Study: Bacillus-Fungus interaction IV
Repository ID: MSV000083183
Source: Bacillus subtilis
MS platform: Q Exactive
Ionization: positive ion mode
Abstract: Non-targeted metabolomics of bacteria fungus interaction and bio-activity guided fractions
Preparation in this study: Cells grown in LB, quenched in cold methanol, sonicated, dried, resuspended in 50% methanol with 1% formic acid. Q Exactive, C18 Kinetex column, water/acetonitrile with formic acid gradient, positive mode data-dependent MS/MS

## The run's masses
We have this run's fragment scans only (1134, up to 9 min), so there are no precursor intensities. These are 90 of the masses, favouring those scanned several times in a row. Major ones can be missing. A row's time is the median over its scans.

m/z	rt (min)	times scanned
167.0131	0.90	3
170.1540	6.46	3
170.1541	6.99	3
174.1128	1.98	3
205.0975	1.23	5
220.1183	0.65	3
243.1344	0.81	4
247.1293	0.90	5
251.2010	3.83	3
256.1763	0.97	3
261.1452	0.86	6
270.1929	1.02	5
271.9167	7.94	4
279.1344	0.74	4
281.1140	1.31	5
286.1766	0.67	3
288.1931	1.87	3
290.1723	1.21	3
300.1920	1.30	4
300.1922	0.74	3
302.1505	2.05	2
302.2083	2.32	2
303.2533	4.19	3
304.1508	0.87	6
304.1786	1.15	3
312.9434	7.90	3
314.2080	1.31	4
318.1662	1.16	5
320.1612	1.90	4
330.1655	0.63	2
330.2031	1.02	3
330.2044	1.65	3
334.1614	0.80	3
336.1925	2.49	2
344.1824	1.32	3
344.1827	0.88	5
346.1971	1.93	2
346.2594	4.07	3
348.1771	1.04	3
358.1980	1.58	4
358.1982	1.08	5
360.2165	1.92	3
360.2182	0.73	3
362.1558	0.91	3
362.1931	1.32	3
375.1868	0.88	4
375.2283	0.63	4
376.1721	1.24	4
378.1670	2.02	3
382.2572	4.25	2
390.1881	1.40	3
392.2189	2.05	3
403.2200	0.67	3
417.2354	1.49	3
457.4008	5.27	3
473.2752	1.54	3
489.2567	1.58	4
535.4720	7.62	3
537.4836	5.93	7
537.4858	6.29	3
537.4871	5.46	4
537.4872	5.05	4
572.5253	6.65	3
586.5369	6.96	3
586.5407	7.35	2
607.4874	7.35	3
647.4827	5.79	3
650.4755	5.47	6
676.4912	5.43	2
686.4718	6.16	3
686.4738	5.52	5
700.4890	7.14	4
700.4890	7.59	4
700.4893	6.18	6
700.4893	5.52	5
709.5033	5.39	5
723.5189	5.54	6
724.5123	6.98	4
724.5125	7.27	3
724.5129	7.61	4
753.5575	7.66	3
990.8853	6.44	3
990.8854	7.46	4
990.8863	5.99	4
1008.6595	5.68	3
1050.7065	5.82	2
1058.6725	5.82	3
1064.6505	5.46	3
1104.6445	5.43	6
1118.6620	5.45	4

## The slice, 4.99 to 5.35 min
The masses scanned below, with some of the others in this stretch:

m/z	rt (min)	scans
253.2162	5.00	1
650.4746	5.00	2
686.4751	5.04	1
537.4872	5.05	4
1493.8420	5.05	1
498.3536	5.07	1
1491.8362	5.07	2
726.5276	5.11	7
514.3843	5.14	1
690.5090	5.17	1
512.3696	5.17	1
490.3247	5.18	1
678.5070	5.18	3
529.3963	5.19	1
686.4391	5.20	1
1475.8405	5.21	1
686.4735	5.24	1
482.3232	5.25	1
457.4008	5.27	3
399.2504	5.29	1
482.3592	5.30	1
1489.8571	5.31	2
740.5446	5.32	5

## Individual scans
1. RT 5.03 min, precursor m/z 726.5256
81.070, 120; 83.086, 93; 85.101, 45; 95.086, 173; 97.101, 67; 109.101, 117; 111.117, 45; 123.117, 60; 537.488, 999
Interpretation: [M+NH4]+ of PG 31:0, C37H73O10P (rule-based lipid annotation).
Peak assignments: 537.488 C34H65O4+ | 123.117 C9H15+ | 111.117 C8H15+ | 109.101 C8H13+ | 97.101 C7H13+ | 95.086 C7H11+ | 85.101 C6H13+ | 83.086 C6H11+ | 81.070 C6H9+

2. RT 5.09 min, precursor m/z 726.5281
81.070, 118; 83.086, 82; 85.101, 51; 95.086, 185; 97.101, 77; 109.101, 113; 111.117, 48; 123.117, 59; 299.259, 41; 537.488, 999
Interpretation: Lipid: PG 31:0 (C37H73O10P, [M+NH4]+).
Peak assignments: 537.488 C34H65O4+ | 299.259 C18H35O3+ | 123.117 C9H15+ | 111.117 C8H15+ | 109.101 C8H13+ | 97.101 C7H13+ | 95.086 C7H11+ | 85.101 C6H13+ | 83.086 C6H11+ | 81.070 C6H9+

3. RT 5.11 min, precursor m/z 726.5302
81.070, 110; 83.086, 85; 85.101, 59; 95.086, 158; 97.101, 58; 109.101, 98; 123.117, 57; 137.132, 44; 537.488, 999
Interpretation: Fragments are those of a phosphatidylglycerol (or its isomer BMP). Mass fits PG 31:0, C37H73O10P, as [M+NH4]+.
Peak assignments: 537.488 C34H65O4+ | 137.132 C10H17+ | 123.117 C9H15+ | 109.101 C8H13+ | 97.101 C7H13+ | 95.086 C7H11+ | 85.101 C6H13+ | 83.086 C6H11+ | 81.070 C6H9+

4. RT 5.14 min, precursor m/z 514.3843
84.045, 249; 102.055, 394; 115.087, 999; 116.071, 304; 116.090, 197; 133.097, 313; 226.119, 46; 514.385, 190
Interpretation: Ion C27H52N3O6+, likely [M+H]+ of C27H51N3O6; structure open. (p = 0.97). Class: Carboxylic acids and derivatives.
Possible structures for C27H51N3O6 [M+H]+ (probability): CCCCCCCCCCCCCCCCC(=O)NC(CCC(=O)O)C(=O)NC(CCCN)C(=O)O (in silico) (0.12) | CCC(C)CCCCCCCCCCCCC(=O)NC(CCC(=O)O)C(=O)NC(CCCN)C(=O)O (in silico) (0.04) | CC(C)CCCCCCCCCCCCCC(=O)NC(CCC(=O)O)C(=O)NC(CCCN)C(=O)O (in silico) (0.03) | none of these (0.81)
Peak assignments: 514.385 C27H52N3O6+ (precursor) | 226.119 C10H16N3O3+ | 133.097 C5H13N2O2+ | 116.071 C5H10NO2+ | 115.087 C5H11N2O+ | 102.055 C4H8NO2+ | 84.045 C4H6NO+

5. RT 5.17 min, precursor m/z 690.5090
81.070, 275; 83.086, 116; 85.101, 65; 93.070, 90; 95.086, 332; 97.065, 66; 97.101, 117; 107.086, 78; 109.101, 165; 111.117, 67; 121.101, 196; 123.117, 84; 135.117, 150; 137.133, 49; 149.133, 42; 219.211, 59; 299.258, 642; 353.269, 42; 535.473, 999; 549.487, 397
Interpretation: PE 32:1, C37H72NO8P, [M+H]+; phosphatidylethanolamine by its class-specific fragments. Sum composition; the individual chains are not resolved.
Peak assignments: 549.487 C35H65O4+ (C2H8NO4P lost) | 535.473 C34H63O4+ (C3H10NO4P lost) | 353.269 C21H37O4+ | 299.258 C18H35O3+ | 219.211 C16H27+ | 149.133 C11H17+ | 137.133 C10H17+ | 135.117 C10H15+ | 123.117 C9H15+ | 121.101 C9H13+ | 111.117 C8H15+ | 109.101 C8H13+ | 107.086 C8H11+ | 97.101 C7H13+ | 97.065 C6H9O+ | 95.086 C7H11+ | 93.070 C7H9+ | 85.101 C6H13+ | 83.086 C6H11+ | 81.070 C6H9+

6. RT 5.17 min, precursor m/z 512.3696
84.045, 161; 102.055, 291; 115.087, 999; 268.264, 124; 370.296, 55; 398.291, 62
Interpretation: Ion C27H50N3O6+, likely [M+H]+ of C27H49N3O6; structure open. (p = 0.92). Class: Carboxylic acids and derivatives.
Possible structures for C27H49N3O6 [M+H]+ (probability): CCCCCCCCCCCCCCC(O)CC(=O)NC(CCC(=O)O)C(=O)N1CCCC1C(N)=O (in silico) (0.06) | CCCCCCCCCCCCCCC(O)CC(=O)NC(CCC(=O)O)C(=O)NC1CCCNC1=O (in silico) (0.04) | none of these (0.90)
Peak assignments: 398.291 C22H40NO5+ (C5H10N2O lost) | 370.296 C21H40NO4+ (C6H10N2O2 lost) | 268.264 C17H34NO+ | 115.087 C5H11N2O+ | 102.055 C4H8NO2+ | 84.045 C4H6NO+

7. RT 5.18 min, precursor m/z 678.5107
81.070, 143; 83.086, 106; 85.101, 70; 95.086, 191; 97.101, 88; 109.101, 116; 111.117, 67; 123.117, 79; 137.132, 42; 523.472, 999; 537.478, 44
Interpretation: Ion formula C36H73NO8P+; adduct and structure open. (p = 0.99). Class: Glycerophospholipids.
Peak assignments: 523.472 C33H63O4+ (C3H10NO4P lost) | 137.132 C10H17+ | 123.117 C9H15+ | 111.117 C8H15+ | 109.101 C8H13+ | 97.101 C7H13+ | 95.086 C7H11+ | 85.101 C6H13+ | 83.086 C6H11+ | 81.070 C6H9+

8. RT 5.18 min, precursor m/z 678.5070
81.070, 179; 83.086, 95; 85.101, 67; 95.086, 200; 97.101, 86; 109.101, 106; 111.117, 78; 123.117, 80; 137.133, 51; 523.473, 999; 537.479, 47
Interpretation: Ion formula C36H73NO8P+; adduct and structure open. (p = 0.99). Class: Glycerophospholipids.
Peak assignments: 523.473 C33H63O4+ (C3H10NO4P lost) | 137.133 C10H17+ | 123.117 C9H15+ | 111.117 C8H15+ | 109.101 C8H13+ | 97.101 C7H13+ | 95.086 C7H11+ | 85.101 C6H13+ | 83.086 C6H11+ | 81.070 C6H9+

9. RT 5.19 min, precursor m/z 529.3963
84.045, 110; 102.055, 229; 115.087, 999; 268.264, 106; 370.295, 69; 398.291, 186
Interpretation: Comes out with scan 6, and the two masses fit one molecule, C27H49N3O6, as [M+H]+ there and [M+NH4]+ here. That would make the ion C27H53N4O6+.
Peak assignments: 398.291 C22H40NO5+ (C5H13N3O lost) | 370.295 C21H40NO4+ (C6H13N3O2 lost) | 268.264 C17H34NO+ | 115.087 C5H11N2O+ | 102.055 C4H8NO2+ | 84.045 C4H6NO+

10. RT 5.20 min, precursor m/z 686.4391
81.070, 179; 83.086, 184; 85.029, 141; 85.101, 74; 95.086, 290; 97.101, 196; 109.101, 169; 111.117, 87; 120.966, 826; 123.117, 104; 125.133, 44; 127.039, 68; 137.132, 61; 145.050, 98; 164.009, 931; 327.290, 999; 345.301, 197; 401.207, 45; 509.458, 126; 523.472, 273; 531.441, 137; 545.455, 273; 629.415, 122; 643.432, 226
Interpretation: Mass differences fit HNCO to 643.432. Fragments with one fitting formula: 145.050 C6H9O4+, 137.132 C10H17+, 127.039 C6H7O3+, 123.117 C9H15+, 111.117 C8H15+, 109.101 C8H13+, 97.101 C7H13+, 95.086 C7H11+, 85.101 C6H13+, 85.029 C4H5O2+, 83.086 C6H11+, 81.070 C6H9+. Formula: undetermined. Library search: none.

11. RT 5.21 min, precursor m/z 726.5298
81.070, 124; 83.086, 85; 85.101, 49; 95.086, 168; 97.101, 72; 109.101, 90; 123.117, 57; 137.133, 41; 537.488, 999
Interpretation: Lipid: PG 31:0 (C37H73O10P, [M+NH4]+).
Peak assignments: 537.488 C34H65O4+ | 137.133 C10H17+ | 123.117 C9H15+ | 109.101 C8H13+ | 97.101 C7H13+ | 95.086 C7H11+ | 85.101 C6H13+ | 83.086 C6H11+ | 81.070 C6H9+

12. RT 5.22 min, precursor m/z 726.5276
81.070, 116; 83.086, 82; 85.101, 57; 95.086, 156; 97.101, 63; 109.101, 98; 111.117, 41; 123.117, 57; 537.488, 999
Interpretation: Fragments are those of a phosphatidylglycerol (or its isomer BMP). Mass fits PG 31:0, C37H73O10P, as [M+NH4]+.
Peak assignments: 537.488 C34H65O4+ | 123.117 C9H15+ | 111.117 C8H15+ | 109.101 C8H13+ | 97.101 C7H13+ | 95.086 C7H11+ | 85.101 C6H13+ | 83.086 C6H11+ | 81.070 C6H9+

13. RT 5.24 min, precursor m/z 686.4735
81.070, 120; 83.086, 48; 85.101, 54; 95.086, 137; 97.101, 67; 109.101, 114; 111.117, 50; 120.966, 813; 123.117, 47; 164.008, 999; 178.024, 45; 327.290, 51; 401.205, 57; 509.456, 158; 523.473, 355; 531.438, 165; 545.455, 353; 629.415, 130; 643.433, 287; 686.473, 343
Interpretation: Ion C35H70NNaO8P+, likely [M+Na]+ of C35H70NO8P; structure open. (p = 0.99). Class: Glycerophospholipids.
Possible structures for C35H70NO8P [M+Na]+ (probability): CCCCCCCCCCCCCCC(=O)OCC(COP(=O)(O)OCCNC)OC(=O)CCCCCCCCCCCCC (0.09) | CCCCCCCCCCCCCCC(=O)OC(COC(=O)CCCCCCCCCCCCC)COP(=O)(O)OCCNC (0.08) | none of these (0.83)
Peak assignments: 686.473 C35H70NNaO8P+ (precursor) | 643.433 C33H65NaO8P+ (C2H5N lost) | 629.415 C32H63NaO8P+ (C3H7N lost) | 545.455 C33H62NaO4+ (C2H8NO4P lost) | 531.438 C32H60NaO4+ (C3H10NO4P lost) | 523.473 C33H63O4+ (C2H7NNaO4P lost) | 327.290 C20H39O3+ | 178.024 C3H10NNaO4P+ | 164.008 C2H8NNaO4P+ | 123.117 C9H15+ | 111.117 C8H15+ | 109.101 C8H13+ | 97.101 C7H13+ | 95.086 C7H11+ | 85.101 C6H13+ | 83.086 C6H11+ | 81.070 C6H9+

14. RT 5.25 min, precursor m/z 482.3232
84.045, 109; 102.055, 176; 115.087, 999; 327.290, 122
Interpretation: Tentative formulas, best first: C25H44N3O6+ 0.78. If right, neutral C25H43N3O6, [M+H]+. Under C25H44N3O6+: assigned ions: 327.290 C20H39O3+, 115.087 C5H11N2O+, 102.055 C4H8NO2+, 84.045 C4H6NO+. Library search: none.

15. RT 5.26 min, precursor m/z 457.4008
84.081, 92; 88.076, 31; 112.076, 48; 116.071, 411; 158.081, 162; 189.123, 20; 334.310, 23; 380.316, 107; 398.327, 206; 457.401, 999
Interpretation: Ion formula C26H53N2O4+; adduct and structure open. (p = 0.99).
Peak assignments: 457.401 C26H53N2O4+ (precursor) | 398.327 C23H44NO4+ (C3H9N lost) | 380.316 C23H42NO3+ | 189.123 C8H17N2O3+ | 158.081 C7H12NO3+ | 116.071 C5H10NO2+ | 112.076 C6H10NO+ | 88.076 C4H10NO+ | 84.081 C5H10N+

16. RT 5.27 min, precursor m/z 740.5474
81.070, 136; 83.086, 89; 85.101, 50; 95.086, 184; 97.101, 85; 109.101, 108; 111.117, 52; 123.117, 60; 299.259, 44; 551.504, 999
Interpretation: Level 3: PG 32:0 | C38H75O10P | [M+NH4]+.
Peak assignments: 551.504 C35H67O4+ | 299.259 C18H35O3+ | 123.117 C9H15+ | 111.117 C8H15+ | 109.101 C8H13+ | 97.101 C7H13+ | 95.086 C7H11+ | 85.101 C6H13+ | 83.086 C6H11+ | 81.070 C6H9+

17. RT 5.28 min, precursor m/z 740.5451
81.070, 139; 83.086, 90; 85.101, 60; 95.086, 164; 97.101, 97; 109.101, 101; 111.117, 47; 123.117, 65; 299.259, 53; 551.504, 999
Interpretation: Level 3: PG 32:0 | C38H75O10P | [M+NH4]+.
Peak assignments: 551.504 C35H67O4+ | 299.259 C18H35O3+ | 123.117 C9H15+ | 111.117 C8H15+ | 109.101 C8H13+ | 97.101 C7H13+ | 95.086 C7H11+ | 85.101 C6H13+ | 83.086 C6H11+ | 81.070 C6H9+

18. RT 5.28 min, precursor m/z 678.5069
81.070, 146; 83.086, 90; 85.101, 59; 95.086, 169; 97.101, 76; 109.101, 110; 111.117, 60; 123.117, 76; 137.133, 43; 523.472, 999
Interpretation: Ion formula C36H73NO8P+; adduct and structure open. (p = 0.99). Class: Glycerophospholipids.
Peak assignments: 523.472 C33H63O4+ (C3H10NO4P lost) | 137.133 C10H17+ | 123.117 C9H15+ | 111.117 C8H15+ | 109.101 C8H13+ | 97.101 C7H13+ | 95.086 C7H11+ | 85.101 C6H13+ | 83.086 C6H11+ | 81.070 C6H9+

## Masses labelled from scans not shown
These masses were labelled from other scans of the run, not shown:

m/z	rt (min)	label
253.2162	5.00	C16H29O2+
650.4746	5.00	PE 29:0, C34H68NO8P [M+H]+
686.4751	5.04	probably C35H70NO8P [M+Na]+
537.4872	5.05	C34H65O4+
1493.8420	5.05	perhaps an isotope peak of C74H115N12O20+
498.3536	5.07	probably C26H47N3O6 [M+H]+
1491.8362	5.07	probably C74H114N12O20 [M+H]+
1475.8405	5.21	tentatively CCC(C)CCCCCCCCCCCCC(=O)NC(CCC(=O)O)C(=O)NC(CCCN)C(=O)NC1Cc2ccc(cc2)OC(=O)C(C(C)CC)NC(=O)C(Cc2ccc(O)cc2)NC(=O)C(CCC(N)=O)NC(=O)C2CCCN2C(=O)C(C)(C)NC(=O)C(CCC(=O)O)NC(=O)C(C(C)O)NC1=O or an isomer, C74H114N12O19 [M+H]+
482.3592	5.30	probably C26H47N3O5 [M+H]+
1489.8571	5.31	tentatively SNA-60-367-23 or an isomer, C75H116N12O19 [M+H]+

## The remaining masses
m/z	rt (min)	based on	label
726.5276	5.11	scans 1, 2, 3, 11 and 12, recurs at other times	PG 31:0 or its isomer BMP, C37H73O10P [M+NH4]+ (perhaps background, or a peak's tail)
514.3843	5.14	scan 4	probably C27H51N3O6 [M+H]+
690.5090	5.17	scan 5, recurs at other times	PE 32:1, C37H72NO8P [M+H]+ (perhaps background, or a peak's tail)
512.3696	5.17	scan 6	probably C27H49N3O6 [M+H]+
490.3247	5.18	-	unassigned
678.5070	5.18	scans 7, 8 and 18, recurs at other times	C36H73NO8P+ (perhaps background, or a peak's tail)
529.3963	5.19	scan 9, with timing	probably [M+NH4]+ of the molecule that gives 512.3696 (C27H49N3O6)
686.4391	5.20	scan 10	unassigned
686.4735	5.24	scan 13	probably C35H70NO8P [M+Na]+
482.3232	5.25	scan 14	unassigned
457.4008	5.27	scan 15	C26H53N2O4+
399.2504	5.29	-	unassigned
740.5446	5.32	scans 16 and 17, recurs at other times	PG 32:0 or its isomer BMP, C38H75O10P [M+NH4]+ (perhaps background, or a peak's tail)

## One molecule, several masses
- At 5.17 min, 2 masses probably come from one molecule, C27H49N3O6: 512.3696 [M+H]+ and 529.3963 [M+NH4]+.